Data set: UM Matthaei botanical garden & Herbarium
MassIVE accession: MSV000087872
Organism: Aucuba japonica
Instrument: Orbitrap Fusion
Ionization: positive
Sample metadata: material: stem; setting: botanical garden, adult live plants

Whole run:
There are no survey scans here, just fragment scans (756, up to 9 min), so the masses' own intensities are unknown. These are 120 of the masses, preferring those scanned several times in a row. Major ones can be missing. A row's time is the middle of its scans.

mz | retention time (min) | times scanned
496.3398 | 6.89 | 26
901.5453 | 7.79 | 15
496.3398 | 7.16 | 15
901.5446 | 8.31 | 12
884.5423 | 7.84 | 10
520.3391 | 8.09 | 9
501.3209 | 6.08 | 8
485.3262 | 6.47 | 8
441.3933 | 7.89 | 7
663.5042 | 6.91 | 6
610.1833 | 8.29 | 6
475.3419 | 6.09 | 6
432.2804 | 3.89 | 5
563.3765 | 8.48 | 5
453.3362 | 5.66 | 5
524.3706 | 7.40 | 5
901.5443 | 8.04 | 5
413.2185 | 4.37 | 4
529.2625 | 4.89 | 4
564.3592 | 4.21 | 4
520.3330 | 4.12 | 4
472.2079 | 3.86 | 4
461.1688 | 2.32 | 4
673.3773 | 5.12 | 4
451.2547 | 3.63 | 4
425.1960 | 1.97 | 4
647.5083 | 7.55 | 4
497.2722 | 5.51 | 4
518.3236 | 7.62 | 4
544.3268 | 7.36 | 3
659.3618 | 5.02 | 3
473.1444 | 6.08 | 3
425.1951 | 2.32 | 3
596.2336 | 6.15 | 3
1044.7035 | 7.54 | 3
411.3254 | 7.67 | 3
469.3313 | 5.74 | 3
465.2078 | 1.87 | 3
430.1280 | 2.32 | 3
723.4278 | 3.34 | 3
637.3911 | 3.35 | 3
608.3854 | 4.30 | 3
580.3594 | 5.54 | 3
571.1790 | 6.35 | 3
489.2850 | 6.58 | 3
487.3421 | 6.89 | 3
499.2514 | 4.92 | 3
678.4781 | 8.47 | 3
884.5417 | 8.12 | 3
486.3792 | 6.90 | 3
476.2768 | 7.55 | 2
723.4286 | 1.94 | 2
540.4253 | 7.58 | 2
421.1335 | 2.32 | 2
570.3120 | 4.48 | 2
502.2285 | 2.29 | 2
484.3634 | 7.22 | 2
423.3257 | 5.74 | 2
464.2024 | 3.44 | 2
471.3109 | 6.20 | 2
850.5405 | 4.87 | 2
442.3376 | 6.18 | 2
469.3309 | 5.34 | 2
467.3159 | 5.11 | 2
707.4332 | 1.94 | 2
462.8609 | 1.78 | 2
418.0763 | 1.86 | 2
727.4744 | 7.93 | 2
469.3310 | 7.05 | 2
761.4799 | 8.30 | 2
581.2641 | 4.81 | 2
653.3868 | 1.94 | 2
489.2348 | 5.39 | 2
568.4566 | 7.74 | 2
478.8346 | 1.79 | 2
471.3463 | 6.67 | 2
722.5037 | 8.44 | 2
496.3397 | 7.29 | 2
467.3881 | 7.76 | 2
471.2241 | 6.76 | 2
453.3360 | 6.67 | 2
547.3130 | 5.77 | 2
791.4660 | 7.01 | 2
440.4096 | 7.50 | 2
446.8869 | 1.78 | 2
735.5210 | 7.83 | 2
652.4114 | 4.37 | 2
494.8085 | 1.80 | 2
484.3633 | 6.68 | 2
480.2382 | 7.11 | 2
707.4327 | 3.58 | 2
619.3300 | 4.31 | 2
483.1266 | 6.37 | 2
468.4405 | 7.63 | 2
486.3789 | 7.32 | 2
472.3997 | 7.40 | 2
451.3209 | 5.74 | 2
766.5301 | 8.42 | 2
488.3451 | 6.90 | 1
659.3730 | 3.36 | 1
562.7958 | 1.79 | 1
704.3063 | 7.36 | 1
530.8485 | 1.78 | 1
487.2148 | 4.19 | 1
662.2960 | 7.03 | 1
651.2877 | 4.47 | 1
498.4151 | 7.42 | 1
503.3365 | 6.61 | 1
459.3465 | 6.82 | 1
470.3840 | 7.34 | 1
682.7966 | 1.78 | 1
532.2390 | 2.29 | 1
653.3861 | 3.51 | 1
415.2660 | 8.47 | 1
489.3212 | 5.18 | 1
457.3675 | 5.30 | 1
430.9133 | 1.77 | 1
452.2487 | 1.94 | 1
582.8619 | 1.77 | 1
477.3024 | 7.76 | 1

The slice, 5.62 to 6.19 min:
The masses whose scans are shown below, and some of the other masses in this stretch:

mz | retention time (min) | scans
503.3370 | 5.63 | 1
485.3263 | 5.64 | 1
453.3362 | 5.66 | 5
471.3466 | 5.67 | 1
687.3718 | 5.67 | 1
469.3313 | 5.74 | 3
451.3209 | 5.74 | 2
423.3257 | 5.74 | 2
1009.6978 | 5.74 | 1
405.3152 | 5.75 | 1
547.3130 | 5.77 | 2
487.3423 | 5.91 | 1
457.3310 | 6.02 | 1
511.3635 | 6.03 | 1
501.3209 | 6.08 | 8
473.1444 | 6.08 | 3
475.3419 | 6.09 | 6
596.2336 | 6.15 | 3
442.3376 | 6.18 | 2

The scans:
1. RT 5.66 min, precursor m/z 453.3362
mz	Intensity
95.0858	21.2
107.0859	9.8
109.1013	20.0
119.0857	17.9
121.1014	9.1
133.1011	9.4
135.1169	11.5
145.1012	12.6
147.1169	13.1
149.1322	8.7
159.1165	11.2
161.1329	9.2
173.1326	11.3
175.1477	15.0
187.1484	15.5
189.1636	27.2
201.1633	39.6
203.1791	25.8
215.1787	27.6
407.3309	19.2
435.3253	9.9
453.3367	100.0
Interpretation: Composition C30H45O3+; not identified further. Class: Prenol lipids.
Assigned peaks:
453.3367 C30H45O3+ precursor
435.3253 C30H43O2+ (H2O lost)
407.3309 C29H43O+ (CH2O2 lost)
203.1791 C15H23+
189.1636 C14H21+
187.1484 C14H19+
175.1477 C13H19+
173.1326 C13H17+
161.1329 C12H17+
159.1165 C12H15+
149.1322 C11H17+
147.1169 C11H15+
145.1012 C11H13+
135.1169 C10H15+
133.1011 C10H13+
121.1014 C9H13+
119.0857 C9H11+
109.1013 C8H13+
107.0859 C8H11+
95.0858 C7H11+

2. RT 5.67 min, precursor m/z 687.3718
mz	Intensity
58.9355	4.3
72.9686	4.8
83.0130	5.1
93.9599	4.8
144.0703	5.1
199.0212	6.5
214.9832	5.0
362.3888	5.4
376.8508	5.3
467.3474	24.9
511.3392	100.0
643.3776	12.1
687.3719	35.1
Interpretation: Composition C36H56NaO11+; not identified further.
Assigned peaks:
687.3719 C36H56NaO11+ precursor
511.3392 C30H48NaO5+
199.0212 C6H8NaO6+
83.0130 C4H3O2+

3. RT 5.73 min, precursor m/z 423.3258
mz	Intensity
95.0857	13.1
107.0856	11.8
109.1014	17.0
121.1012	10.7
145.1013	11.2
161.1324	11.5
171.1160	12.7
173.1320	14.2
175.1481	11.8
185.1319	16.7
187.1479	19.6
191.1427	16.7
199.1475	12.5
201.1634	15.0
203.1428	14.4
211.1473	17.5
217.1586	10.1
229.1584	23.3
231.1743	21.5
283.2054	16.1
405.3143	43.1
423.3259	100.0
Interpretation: Tentative composition C29H43O2+.
Assigned peaks:
423.3259 C29H43O2+ precursor
405.3143 C29H41O+ (H2O lost)
283.2054 C20H27O+
231.1743 C16H23O+
229.1584 C16H21O+
217.1586 C15H21O+
203.1428 C14H19O+
201.1634 C15H21+
191.1427 C13H19O+
187.1479 C14H19+
175.1481 C13H19+
173.1320 C13H17+
161.1324 C12H17+
145.1013 C11H13+
121.1012 C9H13+
109.1014 C8H13+
107.0856 C8H11+
95.0857 C7H11+

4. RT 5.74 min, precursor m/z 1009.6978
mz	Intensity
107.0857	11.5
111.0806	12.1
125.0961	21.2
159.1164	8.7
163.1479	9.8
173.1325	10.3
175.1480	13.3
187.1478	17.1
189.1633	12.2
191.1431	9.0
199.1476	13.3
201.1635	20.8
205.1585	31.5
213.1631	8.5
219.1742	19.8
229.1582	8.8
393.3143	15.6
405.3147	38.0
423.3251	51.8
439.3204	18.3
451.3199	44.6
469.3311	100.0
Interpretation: [2M+H]+ of C30H48O6; a weak lead is Arjungenin, CC1(C)CCC2(C(=O)O)CCC3(C)C(=CCC4C5(C)CC(O)C(O)C(C)(CO)C5CCC43C)C2C1O or something close to it. Another ion of the same compound would help confirm this.
Assigned peaks:
469.3311 C30H45O4+
451.3199 C30H43O3+
439.3204 C29H43O3+
423.3251 C29H43O2+
405.3147 C29H41O+
393.3143 C28H41O+
229.1582 C16H21O+
219.1742 C15H23O+
205.1585 C14H21O+
201.1635 C15H21+
199.1476 C15H19+
191.1431 C13H19O+
187.1478 C14H19+
175.1480 C13H19+
173.1325 C13H17+
163.1479 C12H19+
159.1164 C12H15+
125.0961 C8H13O+
111.0806 C7H11O+
107.0857 C8H11+

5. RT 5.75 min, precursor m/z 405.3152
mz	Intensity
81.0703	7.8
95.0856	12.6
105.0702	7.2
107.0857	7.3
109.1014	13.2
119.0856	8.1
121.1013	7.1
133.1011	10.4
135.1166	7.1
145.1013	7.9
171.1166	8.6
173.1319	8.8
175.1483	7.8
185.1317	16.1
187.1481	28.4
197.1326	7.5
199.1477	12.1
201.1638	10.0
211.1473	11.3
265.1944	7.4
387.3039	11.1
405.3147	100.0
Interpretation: Composition C29H41O+; not identified further.
Assigned peaks:
405.3147 C29H41O+ precursor
387.3039 C29H39+ (H2O lost)
201.1638 C15H21+
199.1477 C15H19+
197.1326 C15H17+
187.1481 C14H19+
175.1483 C13H19+
171.1166 C13H15+
145.1013 C11H13+
135.1166 C10H15+
133.1011 C10H13+
121.1013 C9H13+
119.0856 C9H11+
109.1014 C8H13+
107.0857 C8H11+
105.0702 C8H9+
95.0856 C7H11+
81.0703 C6H9+

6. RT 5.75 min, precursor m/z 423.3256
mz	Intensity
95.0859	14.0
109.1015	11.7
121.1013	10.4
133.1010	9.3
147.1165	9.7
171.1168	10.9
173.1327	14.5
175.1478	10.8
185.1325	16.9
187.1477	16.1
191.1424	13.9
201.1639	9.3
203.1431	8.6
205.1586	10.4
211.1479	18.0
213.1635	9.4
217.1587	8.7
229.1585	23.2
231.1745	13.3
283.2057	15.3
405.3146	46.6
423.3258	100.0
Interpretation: Composition C29H43O2+; not identified further.
Assigned peaks:
423.3258 C29H43O2+ precursor
405.3146 C29H41O+ (H2O lost)
283.2057 C20H27O+
231.1745 C16H23O+
229.1585 C16H21O+
217.1587 C15H21O+
213.1635 C16H21+
211.1479 C16H19+
205.1586 C14H21O+
203.1431 C14H19O+
201.1639 C15H21+
187.1477 C14H19+
185.1325 C14H17+
175.1478 C13H19+
173.1327 C13H17+
171.1168 C13H15+
147.1165 C11H15+
133.1010 C10H13+
121.1013 C9H13+
109.1015 C8H13+
95.0859 C7H11+

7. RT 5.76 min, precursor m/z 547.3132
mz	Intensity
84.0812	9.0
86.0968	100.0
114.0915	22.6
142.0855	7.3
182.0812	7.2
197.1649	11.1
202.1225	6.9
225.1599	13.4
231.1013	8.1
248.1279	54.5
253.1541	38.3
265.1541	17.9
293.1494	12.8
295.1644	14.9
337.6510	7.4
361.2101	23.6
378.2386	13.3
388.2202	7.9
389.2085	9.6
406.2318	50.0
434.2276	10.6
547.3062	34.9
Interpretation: C28H43N4O7+; most likely C28H42N4O7 as [M+H]+. No structure assigned. Class: Carboxylic acids and derivatives.
Assigned peaks:
434.2276 C22H32N3O6+
389.2085 C21H29N2O5+
378.2386 C20H32N3O4+
361.2101 C15H29N4O6+
293.1494 C15H21N2O4+
265.1541 C14H21N2O3+
253.1541 C13H21N2O3+
248.1279 C14H18NO3+
231.1013 C14H15O3+
225.1599 C12H21N2O2+
202.1225 C13H16NO+
197.1649 C11H21N2O+
182.0812 C9H12NO3+
114.0915 C6H12NO+
86.0968 C5H12N+
84.0812 C5H10N+
Possible structures for C28H42N4O7 [M+H]+ (probability):
CC(=O)NC(C(=O)NC1C(=O)NC(CC(C)C)C(=O)NC(C(=O)O)Cc2ccc(cc2)OC1C(C)C)C(C)C (in silico), p=11%
something else, p=89%

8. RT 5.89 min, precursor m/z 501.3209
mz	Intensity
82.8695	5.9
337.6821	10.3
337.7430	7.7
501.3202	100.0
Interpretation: Tentative composition C30H45O6+.

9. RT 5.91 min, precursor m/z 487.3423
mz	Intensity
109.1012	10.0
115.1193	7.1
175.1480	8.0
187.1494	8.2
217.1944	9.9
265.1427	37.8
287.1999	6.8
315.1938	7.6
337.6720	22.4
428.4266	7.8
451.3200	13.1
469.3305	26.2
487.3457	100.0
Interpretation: Tentative composition C30H47O5+.

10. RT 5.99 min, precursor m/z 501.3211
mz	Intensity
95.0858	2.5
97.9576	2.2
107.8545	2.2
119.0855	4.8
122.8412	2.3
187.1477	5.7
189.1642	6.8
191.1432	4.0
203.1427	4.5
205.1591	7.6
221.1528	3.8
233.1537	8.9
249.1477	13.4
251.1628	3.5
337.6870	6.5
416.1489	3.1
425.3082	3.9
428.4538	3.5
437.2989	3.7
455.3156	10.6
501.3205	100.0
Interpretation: Composition C30H45O6+; not identified further.
Assigned peaks:
501.3205 C30H45O6+ precursor
455.3156 C29H43O4+ (CH2O2 lost)
425.3082 C28H41O3+ (C2H4O3 lost)
233.1537 C15H21O2+
205.1591 C14H21O+
203.1427 C14H19O+
191.1432 C13H19O+
189.1642 C14H21+
187.1477 C14H19+
119.0855 C9H11+
95.0858 C7H11+

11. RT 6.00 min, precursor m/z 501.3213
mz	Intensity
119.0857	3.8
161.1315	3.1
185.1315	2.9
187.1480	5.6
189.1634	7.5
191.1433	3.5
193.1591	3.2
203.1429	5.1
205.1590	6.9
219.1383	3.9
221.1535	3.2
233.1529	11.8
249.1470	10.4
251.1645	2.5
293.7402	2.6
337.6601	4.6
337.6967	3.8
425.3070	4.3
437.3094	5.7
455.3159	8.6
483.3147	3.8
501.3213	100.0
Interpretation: Composition C30H45O6+; not identified further.
Assigned peaks:
501.3213 C30H45O6+ precursor
455.3159 C29H43O4+ (CH2O2 lost)
425.3070 C28H41O3+ (C2H4O3 lost)
251.1645 C15H23O3+
221.1535 C14H21O2+
219.1383 C14H19O2+
205.1590 C14H21O+
203.1429 C14H19O+
193.1591 C13H21O+
191.1433 C13H19O+
189.1634 C14H21+
187.1480 C14H19+
119.0857 C9H11+

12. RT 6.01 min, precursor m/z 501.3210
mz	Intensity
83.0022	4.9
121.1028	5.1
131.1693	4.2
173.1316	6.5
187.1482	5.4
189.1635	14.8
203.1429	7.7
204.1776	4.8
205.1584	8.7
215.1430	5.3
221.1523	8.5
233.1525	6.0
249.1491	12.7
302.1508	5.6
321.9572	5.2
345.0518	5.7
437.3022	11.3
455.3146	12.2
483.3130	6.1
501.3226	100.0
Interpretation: Composition C30H45O6+; not identified further.
Assigned peaks:
501.3226 C30H45O6+ precursor
483.3130 C30H43O5+ (H2O lost)
455.3146 C29H43O4+ (CH2O2 lost)
302.1508 C18H22O4+•
249.1491 C15H21O3+
215.1430 C15H19O+
205.1584 C14H21O+
203.1429 C14H19O+
189.1635 C14H21+
187.1482 C14H19+

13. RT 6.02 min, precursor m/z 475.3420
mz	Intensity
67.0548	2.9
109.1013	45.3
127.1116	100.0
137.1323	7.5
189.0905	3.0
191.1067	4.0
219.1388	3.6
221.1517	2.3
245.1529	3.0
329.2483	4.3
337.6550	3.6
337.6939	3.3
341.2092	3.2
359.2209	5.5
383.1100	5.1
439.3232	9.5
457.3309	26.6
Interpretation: Composition C29H47O5+; not identified further. Class: Steroids and steroid derivatives.
Assigned peaks:
457.3309 C29H45O4+ (H2O lost)
439.3232 C29H43O3+ (2 H2O lost)
359.2209 C22H31O4+
329.2483 C22H33O2+
137.1323 C10H17+
127.1116 C8H15O+
109.1013 C8H13+

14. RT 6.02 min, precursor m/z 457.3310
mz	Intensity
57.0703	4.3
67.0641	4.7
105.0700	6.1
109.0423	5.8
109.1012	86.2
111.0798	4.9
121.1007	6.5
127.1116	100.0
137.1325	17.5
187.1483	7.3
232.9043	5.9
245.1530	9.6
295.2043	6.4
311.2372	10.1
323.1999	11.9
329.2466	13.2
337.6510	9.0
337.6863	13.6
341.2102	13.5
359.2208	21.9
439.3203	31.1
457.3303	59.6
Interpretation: Composition C29H45O4+; not identified further.
Assigned peaks:
457.3303 C29H45O4+ precursor
439.3203 C29H43O3+ (H2O lost)
311.2372 C22H31O+
187.1483 C14H19+
137.1325 C10H17+
127.1116 C8H15O+
121.1007 C9H13+
111.0798 C7H11O+
109.1012 C8H13+
105.0700 C8H9+
57.0703 C4H9+

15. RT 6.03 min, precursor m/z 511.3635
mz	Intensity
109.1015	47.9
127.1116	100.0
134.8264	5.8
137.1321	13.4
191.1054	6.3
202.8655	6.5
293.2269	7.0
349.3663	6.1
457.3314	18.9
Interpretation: Tentative composition C29H51O7+.
Assigned peaks:
457.3314 C29H45O4+ (3 H2O lost)
137.1321 C10H17+
127.1116 C8H15O+
109.1015 C8H13+

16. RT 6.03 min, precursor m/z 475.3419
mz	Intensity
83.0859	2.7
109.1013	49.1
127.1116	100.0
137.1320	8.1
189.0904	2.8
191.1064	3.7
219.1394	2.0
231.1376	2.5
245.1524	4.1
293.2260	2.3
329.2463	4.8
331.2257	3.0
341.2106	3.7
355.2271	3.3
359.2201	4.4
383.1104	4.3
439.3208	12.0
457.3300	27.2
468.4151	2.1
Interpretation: Composition C29H47O5+; not identified further. Class: Steroids and steroid derivatives.
Assigned peaks:
439.3208 C29H43O3+ (2 H2O lost)
137.1320 C10H17+
127.1116 C8H15O+
109.1013 C8H13+

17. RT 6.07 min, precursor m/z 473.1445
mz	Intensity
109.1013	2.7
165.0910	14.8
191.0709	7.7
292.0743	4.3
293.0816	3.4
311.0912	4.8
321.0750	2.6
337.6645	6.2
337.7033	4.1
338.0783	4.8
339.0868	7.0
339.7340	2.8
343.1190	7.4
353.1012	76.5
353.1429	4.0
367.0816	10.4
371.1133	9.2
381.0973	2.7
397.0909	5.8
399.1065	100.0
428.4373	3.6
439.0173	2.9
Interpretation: Tentative composition C24H25O10+.
Assigned peaks:
399.1065 C21H19O8+ (C3H6O2 lost)
397.0909 C21H17O8+ (C3H8O2 lost)
371.1133 C20H19O7+
367.0816 C20H15O7+
353.1012 C20H17O6+
343.1190 C19H19O6+
339.0868 C19H15O6+
311.0912 C18H15O5+
191.0709 C11H11O3+
165.0910 C10H13O2+

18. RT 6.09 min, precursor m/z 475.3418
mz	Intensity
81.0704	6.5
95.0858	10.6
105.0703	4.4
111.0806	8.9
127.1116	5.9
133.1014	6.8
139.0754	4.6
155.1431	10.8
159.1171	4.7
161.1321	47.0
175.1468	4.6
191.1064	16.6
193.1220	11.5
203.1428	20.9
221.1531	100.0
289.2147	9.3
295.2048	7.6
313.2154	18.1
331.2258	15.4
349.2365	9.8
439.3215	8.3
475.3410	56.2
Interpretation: Composition C29H47O5+; not identified further. A better scan would help confirm this.
Assigned peaks:
475.3410 C29H47O5+ precursor
439.3215 C29H43O3+ (2 H2O lost)
349.2365 C21H33O4+
221.1531 C14H21O2+
203.1428 C14H19O+
193.1220 C12H17O2+
191.1064 C12H15O2+
161.1321 C12H17+
159.1171 C12H15+
155.1431 C10H19O+
139.0754 C8H11O2+
133.1014 C10H13+
127.1116 C8H15O+
111.0806 C7H11O+
105.0703 C8H9+
95.0858 C7H11+
81.0704 C6H9+

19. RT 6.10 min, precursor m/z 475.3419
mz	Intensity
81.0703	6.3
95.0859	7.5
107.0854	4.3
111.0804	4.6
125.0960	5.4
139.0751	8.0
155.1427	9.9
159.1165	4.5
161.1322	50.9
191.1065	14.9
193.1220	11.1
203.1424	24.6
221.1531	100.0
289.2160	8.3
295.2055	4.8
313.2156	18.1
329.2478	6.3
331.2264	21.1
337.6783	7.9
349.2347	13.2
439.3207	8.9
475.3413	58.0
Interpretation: Composition C29H47O5+; not identified further. A better scan would help confirm this.

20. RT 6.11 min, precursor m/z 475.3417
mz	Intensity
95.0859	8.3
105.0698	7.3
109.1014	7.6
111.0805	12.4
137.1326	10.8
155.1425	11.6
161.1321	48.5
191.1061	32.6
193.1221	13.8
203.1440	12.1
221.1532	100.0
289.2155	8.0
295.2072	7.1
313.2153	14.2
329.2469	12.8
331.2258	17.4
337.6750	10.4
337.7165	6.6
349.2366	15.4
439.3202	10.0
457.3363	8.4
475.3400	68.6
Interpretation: Fragments with one fitting formula: 137.1326 C10H17+, 109.1014 C8H13+, 105.0698 C8H9+, 95.0859 C7H11+.

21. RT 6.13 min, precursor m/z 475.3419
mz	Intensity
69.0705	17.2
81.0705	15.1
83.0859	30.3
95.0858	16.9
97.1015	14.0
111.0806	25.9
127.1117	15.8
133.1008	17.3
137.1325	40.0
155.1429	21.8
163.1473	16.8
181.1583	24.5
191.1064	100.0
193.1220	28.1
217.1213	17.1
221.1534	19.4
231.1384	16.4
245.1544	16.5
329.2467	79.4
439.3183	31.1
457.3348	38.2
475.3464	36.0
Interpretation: Tentative composition C29H47O5+. A better scan would help confirm this.
Assigned peaks:
475.3464 C29H47O5+ precursor
457.3348 C29H45O4+ (H2O lost)
245.1544 C16H21O2+
231.1384 C15H19O2+
221.1534 C14H21O2+
193.1220 C12H17O2+
191.1064 C12H15O2+
181.1583 C12H21O+
155.1429 C10H19O+
137.1325 C10H17+
133.1008 C10H13+
127.1117 C8H15O+
111.0806 C7H11O+
97.1015 C7H13+
95.0858 C7H11+
83.0859 C6H11+
81.0705 C6H9+
69.0705 C5H9+

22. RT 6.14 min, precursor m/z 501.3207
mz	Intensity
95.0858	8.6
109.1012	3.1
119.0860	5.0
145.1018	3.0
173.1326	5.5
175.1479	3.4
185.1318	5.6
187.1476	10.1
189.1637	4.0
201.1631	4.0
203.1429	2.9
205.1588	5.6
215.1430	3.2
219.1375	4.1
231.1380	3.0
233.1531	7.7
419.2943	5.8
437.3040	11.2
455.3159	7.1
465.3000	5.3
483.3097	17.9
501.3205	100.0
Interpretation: Composition C30H45O6+; not identified further.
Assigned peaks:
501.3205 C30H45O6+ precursor
483.3097 C30H43O5+ (H2O lost)
465.3000 C30H41O4+ (2 H2O lost)
455.3159 C29H43O4+ (CH2O2 lost)
437.3040 C29H41O3+ (CH2O2 + H2O lost)
419.2943 C29H39O2+
233.1531 C15H21O2+
231.1380 C15H19O2+
219.1375 C14H19O2+
215.1430 C15H19O+
205.1588 C14H21O+
203.1429 C14H19O+
189.1637 C14H21+
175.1479 C13H19+
173.1326 C13H17+
145.1018 C11H13+
119.0860 C9H11+
109.1012 C8H13+
95.0858 C7H11+

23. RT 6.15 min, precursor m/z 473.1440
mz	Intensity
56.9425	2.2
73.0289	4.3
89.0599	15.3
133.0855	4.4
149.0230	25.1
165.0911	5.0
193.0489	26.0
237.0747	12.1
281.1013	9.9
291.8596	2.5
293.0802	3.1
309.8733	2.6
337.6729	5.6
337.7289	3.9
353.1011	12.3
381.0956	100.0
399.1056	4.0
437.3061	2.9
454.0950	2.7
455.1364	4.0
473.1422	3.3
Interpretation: Tentative composition C24H25O10+. Possibly formed in the source.

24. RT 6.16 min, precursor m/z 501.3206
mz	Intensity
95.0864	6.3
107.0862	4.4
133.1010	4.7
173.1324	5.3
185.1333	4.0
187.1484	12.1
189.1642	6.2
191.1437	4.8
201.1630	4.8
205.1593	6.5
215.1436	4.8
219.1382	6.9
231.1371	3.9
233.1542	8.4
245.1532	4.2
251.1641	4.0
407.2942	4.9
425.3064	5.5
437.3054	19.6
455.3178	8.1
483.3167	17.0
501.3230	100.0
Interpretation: Composition C30H45O6+; not identified further.
Assigned peaks:
501.3230 C30H45O6+ precursor
455.3178 C29H43O4+ (CH2O2 lost)
437.3054 C29H41O3+ (CH2O2 + H2O lost)
425.3064 C28H41O3+ (C2H4O3 lost)
407.2942 C28H39O2+ (C2H6O4 lost)
251.1641 C15H23O3+
245.1532 C16H21O2+
233.1542 C15H21O2+
219.1382 C14H19O2+
215.1436 C15H19O+
205.1593 C14H21O+
191.1437 C13H19O+
189.1642 C14H21+
187.1484 C14H19+
185.1333 C14H17+
173.1324 C13H17+
133.1010 C10H13+
107.0862 C8H11+
95.0864 C7H11+

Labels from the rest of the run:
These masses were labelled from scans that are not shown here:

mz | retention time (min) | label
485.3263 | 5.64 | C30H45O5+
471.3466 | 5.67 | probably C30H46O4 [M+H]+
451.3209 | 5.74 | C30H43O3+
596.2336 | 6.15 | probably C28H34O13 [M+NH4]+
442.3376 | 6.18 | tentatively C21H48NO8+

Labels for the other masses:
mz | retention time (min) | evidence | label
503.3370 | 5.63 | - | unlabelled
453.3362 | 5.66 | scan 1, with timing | probably [M+H-H2O]+ of the molecule that gives 471.3466 (C30H46O4)
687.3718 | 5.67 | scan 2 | C36H56NaO11+
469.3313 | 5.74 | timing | probably [M+H-2H2O]+ of the molecule that gives 1009.6978 (tentatively Arjungenin or an isomer)
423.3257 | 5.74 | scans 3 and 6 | tentatively C29H43O2+
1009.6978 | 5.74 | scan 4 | tentatively Arjungenin or an isomer, C30H48O6 [2M+H]+
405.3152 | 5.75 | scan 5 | C29H41O+
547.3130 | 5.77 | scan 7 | probably C28H42N4O7 [M+H]+
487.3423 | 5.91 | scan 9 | tentatively C30H47O5+
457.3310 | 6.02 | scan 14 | C29H45O4+
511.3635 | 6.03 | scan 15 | tentatively C29H51O7+
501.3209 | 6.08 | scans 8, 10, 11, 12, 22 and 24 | tentatively C30H45O6+
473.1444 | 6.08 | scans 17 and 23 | tentatively C24H25O10+
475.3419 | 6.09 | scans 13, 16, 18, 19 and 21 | C29H47O5+

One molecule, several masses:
- At 5.67 min, 2 masses probably come from one molecule, C30H46O4: 471.3466 [M+H]+ and 453.3362 [M+H-H2O]+.
- At 5.74 min, 2 masses probably come from one molecule, tentatively Arjungenin or an isomer (C30H48O6): 1009.6978 [2M+H]+ and 469.3313 [M+H-2H2O]+.